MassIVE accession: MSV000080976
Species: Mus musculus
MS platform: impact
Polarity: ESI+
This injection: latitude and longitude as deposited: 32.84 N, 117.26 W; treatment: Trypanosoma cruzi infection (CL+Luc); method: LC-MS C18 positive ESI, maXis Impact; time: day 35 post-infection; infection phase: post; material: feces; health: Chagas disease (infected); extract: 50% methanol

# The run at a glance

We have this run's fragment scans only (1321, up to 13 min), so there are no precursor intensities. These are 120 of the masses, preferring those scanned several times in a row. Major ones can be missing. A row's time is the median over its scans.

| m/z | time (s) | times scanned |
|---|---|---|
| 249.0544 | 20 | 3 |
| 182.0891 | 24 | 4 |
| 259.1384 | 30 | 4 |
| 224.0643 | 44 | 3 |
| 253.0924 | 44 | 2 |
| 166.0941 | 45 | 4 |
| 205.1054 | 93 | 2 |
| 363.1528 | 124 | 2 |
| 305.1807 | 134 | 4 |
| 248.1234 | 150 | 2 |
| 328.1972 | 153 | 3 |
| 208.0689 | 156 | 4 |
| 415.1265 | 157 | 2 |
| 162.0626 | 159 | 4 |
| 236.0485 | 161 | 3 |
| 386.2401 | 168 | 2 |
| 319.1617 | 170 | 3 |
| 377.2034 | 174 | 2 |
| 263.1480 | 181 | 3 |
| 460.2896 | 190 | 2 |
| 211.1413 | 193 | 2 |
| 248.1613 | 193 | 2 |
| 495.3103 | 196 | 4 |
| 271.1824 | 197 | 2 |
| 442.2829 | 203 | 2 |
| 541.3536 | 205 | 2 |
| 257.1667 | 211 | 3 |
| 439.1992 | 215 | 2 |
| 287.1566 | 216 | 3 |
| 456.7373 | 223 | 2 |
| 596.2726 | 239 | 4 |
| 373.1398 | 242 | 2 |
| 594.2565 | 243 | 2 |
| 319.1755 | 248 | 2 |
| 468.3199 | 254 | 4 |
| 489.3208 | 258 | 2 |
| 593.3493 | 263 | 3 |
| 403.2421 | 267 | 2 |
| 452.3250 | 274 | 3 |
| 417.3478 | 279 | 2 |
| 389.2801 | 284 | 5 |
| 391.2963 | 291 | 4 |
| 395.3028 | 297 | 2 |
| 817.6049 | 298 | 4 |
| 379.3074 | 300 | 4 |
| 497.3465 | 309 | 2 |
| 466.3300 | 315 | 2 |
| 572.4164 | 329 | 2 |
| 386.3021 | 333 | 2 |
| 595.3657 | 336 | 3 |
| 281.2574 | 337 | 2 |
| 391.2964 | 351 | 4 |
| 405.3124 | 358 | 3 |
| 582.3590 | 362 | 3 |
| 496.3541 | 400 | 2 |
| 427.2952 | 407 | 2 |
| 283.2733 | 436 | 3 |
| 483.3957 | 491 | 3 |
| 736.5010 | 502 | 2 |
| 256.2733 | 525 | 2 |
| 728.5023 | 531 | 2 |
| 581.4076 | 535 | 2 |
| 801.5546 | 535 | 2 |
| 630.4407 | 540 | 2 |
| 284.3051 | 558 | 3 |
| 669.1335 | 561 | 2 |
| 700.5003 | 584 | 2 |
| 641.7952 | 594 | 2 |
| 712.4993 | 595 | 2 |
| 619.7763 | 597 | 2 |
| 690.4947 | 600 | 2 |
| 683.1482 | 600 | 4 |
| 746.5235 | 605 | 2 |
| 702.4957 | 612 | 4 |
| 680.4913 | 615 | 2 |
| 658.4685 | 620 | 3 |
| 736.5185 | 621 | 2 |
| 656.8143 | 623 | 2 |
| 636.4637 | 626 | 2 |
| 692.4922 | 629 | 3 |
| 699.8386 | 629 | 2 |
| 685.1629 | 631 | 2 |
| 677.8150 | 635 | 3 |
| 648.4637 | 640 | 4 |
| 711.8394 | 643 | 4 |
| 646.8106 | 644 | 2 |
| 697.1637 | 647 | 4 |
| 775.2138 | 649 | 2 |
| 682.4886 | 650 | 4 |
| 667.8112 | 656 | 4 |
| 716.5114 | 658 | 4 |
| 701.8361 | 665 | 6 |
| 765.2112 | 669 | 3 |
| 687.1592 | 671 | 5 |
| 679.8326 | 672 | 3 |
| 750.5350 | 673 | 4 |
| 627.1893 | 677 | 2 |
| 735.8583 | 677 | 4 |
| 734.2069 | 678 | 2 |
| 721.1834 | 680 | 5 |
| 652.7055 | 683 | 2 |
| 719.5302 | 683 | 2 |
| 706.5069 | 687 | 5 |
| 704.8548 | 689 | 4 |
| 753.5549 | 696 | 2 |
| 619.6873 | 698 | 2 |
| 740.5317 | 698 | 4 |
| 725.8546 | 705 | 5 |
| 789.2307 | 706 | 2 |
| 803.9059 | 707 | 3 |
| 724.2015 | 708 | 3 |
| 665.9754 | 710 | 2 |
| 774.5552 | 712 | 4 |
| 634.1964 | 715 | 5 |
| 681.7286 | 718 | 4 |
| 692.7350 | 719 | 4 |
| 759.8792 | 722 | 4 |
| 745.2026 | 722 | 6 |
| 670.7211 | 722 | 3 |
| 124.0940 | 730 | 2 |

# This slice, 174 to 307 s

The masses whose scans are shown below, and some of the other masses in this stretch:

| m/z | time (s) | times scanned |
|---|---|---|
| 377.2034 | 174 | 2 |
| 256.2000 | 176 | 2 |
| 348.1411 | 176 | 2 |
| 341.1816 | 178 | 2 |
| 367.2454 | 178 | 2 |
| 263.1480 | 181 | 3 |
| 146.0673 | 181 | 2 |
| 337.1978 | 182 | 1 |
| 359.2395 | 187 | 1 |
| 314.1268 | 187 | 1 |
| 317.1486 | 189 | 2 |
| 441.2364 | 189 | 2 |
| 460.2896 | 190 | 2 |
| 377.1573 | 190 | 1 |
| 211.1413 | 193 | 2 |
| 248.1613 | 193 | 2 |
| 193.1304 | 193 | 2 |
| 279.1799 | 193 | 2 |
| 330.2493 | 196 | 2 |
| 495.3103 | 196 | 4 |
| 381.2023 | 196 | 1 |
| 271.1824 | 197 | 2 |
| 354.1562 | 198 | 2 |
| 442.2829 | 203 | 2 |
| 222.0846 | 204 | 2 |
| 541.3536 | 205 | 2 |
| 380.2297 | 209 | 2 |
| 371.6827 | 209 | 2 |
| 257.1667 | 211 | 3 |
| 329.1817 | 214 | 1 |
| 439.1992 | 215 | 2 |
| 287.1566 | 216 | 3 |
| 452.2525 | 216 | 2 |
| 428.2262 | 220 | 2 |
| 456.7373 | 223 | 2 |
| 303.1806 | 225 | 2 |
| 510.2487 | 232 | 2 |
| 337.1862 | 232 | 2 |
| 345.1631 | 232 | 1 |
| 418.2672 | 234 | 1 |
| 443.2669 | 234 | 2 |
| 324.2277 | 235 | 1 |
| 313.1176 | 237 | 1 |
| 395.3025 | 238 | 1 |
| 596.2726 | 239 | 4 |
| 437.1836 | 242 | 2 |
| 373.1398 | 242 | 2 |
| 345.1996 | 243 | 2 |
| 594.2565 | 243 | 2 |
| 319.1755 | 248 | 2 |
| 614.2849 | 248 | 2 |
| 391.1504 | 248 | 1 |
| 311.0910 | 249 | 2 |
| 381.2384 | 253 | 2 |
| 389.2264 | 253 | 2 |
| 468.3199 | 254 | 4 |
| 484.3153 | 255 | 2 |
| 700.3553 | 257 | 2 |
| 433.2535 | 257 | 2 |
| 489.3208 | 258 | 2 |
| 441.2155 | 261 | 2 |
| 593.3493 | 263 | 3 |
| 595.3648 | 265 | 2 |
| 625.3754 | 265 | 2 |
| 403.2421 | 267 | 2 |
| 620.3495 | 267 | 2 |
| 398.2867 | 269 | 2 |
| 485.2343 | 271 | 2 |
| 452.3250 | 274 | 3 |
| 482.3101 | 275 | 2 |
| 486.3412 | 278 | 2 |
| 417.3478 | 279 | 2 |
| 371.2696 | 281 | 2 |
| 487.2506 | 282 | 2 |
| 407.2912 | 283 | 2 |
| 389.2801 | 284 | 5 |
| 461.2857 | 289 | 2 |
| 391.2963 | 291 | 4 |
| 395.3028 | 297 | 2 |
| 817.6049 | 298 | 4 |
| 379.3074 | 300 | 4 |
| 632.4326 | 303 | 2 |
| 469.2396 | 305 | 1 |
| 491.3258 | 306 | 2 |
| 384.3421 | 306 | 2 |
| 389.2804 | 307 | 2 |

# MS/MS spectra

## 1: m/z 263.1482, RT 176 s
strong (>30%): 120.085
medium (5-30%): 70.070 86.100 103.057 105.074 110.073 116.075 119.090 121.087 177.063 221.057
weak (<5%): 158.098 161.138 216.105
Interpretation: Best ion formula, uncertain: C12H23O6+. This spectrum alone may not be enough to confirm it. Much of the strong signal is not assigned to this ion.

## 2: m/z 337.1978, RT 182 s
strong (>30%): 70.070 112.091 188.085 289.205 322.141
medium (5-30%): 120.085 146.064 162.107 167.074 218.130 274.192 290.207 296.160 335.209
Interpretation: Reads as calcium adduct ion (CaC14H35NO3S+). Confidence 0.59.

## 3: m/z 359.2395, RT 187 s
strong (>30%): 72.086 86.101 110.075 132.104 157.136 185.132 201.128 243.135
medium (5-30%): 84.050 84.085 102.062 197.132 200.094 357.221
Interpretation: Fragments with one fitting formula: 132.104 C6H14NO2+.

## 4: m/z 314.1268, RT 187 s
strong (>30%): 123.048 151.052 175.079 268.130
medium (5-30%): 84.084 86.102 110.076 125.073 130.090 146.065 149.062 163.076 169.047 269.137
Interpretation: Fragments with one fitting formula: 125.073 C6H9N2O+.

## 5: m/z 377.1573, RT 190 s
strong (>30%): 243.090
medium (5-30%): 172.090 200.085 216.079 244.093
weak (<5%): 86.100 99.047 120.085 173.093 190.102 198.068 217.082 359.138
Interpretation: Ranked ion formulas (unconfirmed): C15H25N2O9+, score 0.17.

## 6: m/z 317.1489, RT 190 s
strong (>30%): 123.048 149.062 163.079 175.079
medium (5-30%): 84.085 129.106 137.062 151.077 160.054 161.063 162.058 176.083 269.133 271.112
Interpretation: Best ion formula, uncertain: C15H22N2NaO4+. Another ion of the same compound would help confirm this. Much of the strong signal is not assigned to this ion.

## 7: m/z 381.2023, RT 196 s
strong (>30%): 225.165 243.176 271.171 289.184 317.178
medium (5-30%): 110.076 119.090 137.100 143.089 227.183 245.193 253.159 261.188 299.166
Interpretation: Ranked ion formulas (unconfirmed): C19H29N2O6+, score 0.09.

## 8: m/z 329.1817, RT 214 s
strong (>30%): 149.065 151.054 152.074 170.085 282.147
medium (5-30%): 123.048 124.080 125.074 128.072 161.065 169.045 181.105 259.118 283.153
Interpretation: Not annotated.

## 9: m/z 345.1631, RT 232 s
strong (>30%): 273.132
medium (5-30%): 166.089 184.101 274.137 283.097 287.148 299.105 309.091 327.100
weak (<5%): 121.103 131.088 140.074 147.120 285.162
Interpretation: Ranked ion formulas (unconfirmed): C19H22FN2O3+, score 0.16.

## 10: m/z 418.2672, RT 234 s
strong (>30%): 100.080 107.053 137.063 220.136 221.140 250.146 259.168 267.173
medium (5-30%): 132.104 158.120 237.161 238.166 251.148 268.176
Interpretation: Best ion formula, uncertain: C18H36N5O6+. This spectrum alone may not be enough to confirm it. Confidence 0.60.
Peaks: 132.104: C6H14NO2+ | 158.120: C8H16NO2+ | 220.136: C13H18NO2+ | 237.161: C13H21N2O2+ | 259.168: C12H23N2O4+ | 267.173: C14H23N2O3+ | 268.176: C11H26NO6+

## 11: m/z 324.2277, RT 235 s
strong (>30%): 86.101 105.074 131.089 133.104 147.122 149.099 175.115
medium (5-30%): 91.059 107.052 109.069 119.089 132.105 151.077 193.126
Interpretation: No confident match or formula.

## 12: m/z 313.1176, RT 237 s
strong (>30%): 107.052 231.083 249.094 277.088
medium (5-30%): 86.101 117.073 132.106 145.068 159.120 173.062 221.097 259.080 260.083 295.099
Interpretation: No confident match or formula.

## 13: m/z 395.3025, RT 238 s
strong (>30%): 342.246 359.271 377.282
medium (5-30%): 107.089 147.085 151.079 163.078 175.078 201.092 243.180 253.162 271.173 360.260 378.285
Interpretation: No confident match or formula.

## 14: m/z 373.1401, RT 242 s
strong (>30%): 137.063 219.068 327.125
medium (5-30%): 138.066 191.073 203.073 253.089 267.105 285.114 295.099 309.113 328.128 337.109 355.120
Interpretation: Reads as calcium adduct ion (CaC12H29O10+). Confidence 0.51.

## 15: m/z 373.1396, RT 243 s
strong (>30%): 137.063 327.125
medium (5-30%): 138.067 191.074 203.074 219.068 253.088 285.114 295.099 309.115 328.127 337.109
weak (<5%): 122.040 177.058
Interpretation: Reads as calcium adduct ion (CaC12H29O10+). Confidence 0.51.

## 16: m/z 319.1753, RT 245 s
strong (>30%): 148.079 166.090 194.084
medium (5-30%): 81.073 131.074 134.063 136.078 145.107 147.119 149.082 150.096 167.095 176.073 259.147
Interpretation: Best ion formula, uncertain: C11H23N6O5+. This spectrum alone may not be enough to confirm it. Much of the strong signal is not assigned to this ion.

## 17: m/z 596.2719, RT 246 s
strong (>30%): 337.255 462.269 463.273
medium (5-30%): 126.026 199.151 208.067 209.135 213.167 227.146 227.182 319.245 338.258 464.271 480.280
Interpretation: Ranked ion formulas (unconfirmed): C33H42NO7S+, score 0.08.

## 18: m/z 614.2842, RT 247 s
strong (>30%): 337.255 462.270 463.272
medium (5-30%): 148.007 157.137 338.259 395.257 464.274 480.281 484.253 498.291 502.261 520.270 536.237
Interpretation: Tentatively 3-Sulfocholyltaurine, CC(CCC(=O)NCCS(=O)(=O)O)C1CCC2C3C(O)CC4CC(OS(=O)(=O)O)CCC4(C)C3CC(O)C12C or a related isomer (C26H45NO10S2, [M+NH4]+). What was isolated is the M+1 isotope of that ion. Confidence 0.50.

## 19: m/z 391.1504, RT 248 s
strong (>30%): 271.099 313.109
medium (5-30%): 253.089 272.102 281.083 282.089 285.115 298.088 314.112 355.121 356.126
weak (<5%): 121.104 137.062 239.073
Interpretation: Reads as metal adduct ion. Confidence 0.56.

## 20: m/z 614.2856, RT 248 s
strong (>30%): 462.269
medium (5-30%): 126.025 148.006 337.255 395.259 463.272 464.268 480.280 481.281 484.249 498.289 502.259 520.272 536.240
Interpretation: Tentatively 3-Sulfocholyltaurine, CC(CCC(=O)NCCS(=O)(=O)O)C1CCC2C3C(O)CC4CC(OS(=O)(=O)O)CCC4(C)C3CC(O)C12C or a related isomer (C26H45NO10S2, [M+NH4]+). Confidence 0.50. Class: Steroids and steroid derivatives. What was isolated is the M+1 isotope of that ion.

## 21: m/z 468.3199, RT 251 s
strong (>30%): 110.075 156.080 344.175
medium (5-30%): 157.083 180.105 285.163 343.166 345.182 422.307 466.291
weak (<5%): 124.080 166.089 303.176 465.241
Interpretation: Best ion formula, uncertain: C28H42N3O3+. This scan alone may not settle the call. Much of the strong signal is not assigned to this ion.

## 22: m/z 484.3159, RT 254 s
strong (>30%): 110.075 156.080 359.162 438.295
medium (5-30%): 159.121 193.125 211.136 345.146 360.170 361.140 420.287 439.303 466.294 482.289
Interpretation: Best ion formula, uncertain: C23H42N5O6+. This spectrum alone may not be enough to confirm it.

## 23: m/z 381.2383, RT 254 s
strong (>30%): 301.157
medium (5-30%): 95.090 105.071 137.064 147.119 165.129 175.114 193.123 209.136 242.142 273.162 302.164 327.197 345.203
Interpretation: Fragments with one fitting formula: 147.119 C11H15+, 105.071 C8H9+.

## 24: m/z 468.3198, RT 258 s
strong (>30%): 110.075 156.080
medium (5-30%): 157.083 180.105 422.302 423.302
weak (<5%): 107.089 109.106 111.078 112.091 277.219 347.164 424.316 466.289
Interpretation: Best ion formula, uncertain: C28H42N3O3+. This scan alone may not settle the call. Confidence 0.59.
Peaks: 423.302: C27H39N2O2+
Chance of each structure for C28H41N3O3 [M+H]+: 0.15 CCC=CCC=CCC=CCC=CCC=CCCCCCC(=O)NC(Cc1ncc[nH]1)C(=O)O | 0.85 none of these

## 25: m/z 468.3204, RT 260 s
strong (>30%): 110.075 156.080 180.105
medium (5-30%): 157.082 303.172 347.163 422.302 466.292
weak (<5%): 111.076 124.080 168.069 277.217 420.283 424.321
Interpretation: Best ion formula, uncertain: C28H42N3O3+. This scan alone may not settle the call.

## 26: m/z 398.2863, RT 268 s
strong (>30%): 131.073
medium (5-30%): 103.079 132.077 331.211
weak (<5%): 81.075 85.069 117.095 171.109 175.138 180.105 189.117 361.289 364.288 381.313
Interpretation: Ranked ion formulas (unconfirmed): C21H40N3O2S+, score 0.08.

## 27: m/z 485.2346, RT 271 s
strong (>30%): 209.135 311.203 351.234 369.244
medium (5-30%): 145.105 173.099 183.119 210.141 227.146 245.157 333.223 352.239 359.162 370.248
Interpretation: Best ion formula, uncertain: C24H38O8P+. Confidence 0.82. Class: Steroids and steroid derivatives.
Peaks: 173.099: C12H13O+ | 183.119: C14H15+ | 209.135: C16H17+ | 227.146: C16H19O+ | 245.157: C16H21O2+ | 333.223: C17H34O4P+ | 359.162: C17H28O6P+

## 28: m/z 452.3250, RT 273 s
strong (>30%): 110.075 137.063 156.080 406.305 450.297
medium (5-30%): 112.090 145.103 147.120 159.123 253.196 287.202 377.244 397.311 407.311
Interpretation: Unassigned.

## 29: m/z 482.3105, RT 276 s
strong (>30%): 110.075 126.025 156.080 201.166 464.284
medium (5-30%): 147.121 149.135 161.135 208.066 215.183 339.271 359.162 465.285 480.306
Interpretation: Mass differences fit NH3 to 465.285. Fragments with one fitting formula: 149.135 C11H17+.

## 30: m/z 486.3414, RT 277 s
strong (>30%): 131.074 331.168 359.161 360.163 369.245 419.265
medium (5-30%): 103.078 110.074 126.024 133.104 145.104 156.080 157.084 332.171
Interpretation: No confident match or formula.

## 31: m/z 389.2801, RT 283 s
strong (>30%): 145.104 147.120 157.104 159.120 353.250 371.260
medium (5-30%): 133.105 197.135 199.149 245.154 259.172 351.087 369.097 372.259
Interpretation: Unassigned.

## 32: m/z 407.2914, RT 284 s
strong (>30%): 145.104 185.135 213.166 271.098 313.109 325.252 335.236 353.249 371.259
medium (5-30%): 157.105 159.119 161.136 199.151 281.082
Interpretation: Fragments with one fitting formula: 159.119 C12H15+.

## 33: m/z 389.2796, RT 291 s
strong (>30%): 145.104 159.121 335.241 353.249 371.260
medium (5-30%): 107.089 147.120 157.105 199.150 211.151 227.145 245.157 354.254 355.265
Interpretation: Not annotated.

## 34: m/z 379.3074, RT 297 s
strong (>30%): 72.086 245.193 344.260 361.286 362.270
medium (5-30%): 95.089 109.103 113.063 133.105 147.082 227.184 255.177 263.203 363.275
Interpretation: Unknown.

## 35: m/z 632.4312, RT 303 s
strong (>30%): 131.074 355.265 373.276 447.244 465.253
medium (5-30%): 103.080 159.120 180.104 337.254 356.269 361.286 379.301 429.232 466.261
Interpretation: Unassigned.

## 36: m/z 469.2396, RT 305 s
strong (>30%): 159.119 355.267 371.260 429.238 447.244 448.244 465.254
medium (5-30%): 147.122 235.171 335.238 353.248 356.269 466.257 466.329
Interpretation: Best ion formula, uncertain: C22H38NaO9+. This spectrum alone may not be enough to confirm it. Much of the strong signal is not assigned to this ion.

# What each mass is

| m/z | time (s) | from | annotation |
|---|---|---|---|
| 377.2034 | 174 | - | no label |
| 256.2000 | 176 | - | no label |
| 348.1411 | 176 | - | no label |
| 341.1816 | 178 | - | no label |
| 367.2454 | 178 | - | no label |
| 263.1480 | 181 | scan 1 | tentatively C12H23O6+ (the spectrum may be mixed) |
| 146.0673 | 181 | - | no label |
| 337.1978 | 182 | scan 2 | probably a calcium adduct ion |
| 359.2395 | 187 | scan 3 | no label |
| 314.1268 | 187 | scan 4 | no label |
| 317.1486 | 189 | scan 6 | tentatively C15H22N2NaO4+ (the spectrum may be mixed) |
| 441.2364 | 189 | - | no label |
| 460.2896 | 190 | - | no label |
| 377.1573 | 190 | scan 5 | no label |
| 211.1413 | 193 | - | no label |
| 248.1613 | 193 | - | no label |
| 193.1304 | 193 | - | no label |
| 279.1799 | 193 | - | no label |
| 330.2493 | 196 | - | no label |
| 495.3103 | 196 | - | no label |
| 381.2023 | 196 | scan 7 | no label |
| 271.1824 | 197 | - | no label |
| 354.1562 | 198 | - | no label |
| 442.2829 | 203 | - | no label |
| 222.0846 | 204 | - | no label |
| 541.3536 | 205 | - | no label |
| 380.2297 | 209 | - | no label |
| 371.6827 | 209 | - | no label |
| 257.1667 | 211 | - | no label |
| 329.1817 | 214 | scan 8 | no label |
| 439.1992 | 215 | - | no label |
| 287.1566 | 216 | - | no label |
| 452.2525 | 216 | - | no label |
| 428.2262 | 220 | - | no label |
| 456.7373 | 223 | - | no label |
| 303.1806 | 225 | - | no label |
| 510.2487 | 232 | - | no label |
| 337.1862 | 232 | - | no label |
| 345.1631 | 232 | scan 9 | no label |
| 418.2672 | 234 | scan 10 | tentatively C18H36N5O6+ |
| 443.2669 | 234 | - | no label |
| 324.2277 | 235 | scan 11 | no label |
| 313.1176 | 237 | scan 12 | no label |
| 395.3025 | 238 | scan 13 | no label |
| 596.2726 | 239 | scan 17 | no label |
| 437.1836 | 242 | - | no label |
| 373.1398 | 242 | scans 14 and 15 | probably a calcium adduct ion |
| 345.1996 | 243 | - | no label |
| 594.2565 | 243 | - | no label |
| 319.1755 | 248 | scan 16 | tentatively C11H23N6O5+ (the spectrum may be mixed) |
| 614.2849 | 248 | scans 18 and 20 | perhaps an isotope peak of C26H49N2O10S2+ |
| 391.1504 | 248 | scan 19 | probably a metal adduct ion |
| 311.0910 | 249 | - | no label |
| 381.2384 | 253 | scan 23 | no label |
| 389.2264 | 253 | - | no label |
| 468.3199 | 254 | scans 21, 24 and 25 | tentatively C28H42N3O3+ (the spectrum may be mixed) |
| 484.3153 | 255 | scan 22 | tentatively C23H42N5O6+ |
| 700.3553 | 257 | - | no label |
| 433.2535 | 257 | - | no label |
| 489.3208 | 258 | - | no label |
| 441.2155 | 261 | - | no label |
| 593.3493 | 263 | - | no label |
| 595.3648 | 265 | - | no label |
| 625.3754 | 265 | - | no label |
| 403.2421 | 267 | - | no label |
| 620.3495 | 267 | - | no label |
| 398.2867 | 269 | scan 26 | no label |
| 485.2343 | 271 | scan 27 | tentatively C24H38O8P+ |
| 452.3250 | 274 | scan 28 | no label |
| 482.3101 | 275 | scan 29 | no label |
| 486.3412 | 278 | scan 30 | no label |
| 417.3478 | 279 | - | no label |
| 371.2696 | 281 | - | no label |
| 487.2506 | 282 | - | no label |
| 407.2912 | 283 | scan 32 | no label |
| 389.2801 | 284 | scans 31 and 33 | no label |
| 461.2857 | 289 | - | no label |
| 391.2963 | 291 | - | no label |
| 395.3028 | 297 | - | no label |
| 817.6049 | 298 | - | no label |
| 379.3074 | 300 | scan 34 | no label |
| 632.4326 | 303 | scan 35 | no label |
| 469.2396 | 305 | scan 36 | tentatively C22H38NaO9+ (the spectrum may be mixed) |
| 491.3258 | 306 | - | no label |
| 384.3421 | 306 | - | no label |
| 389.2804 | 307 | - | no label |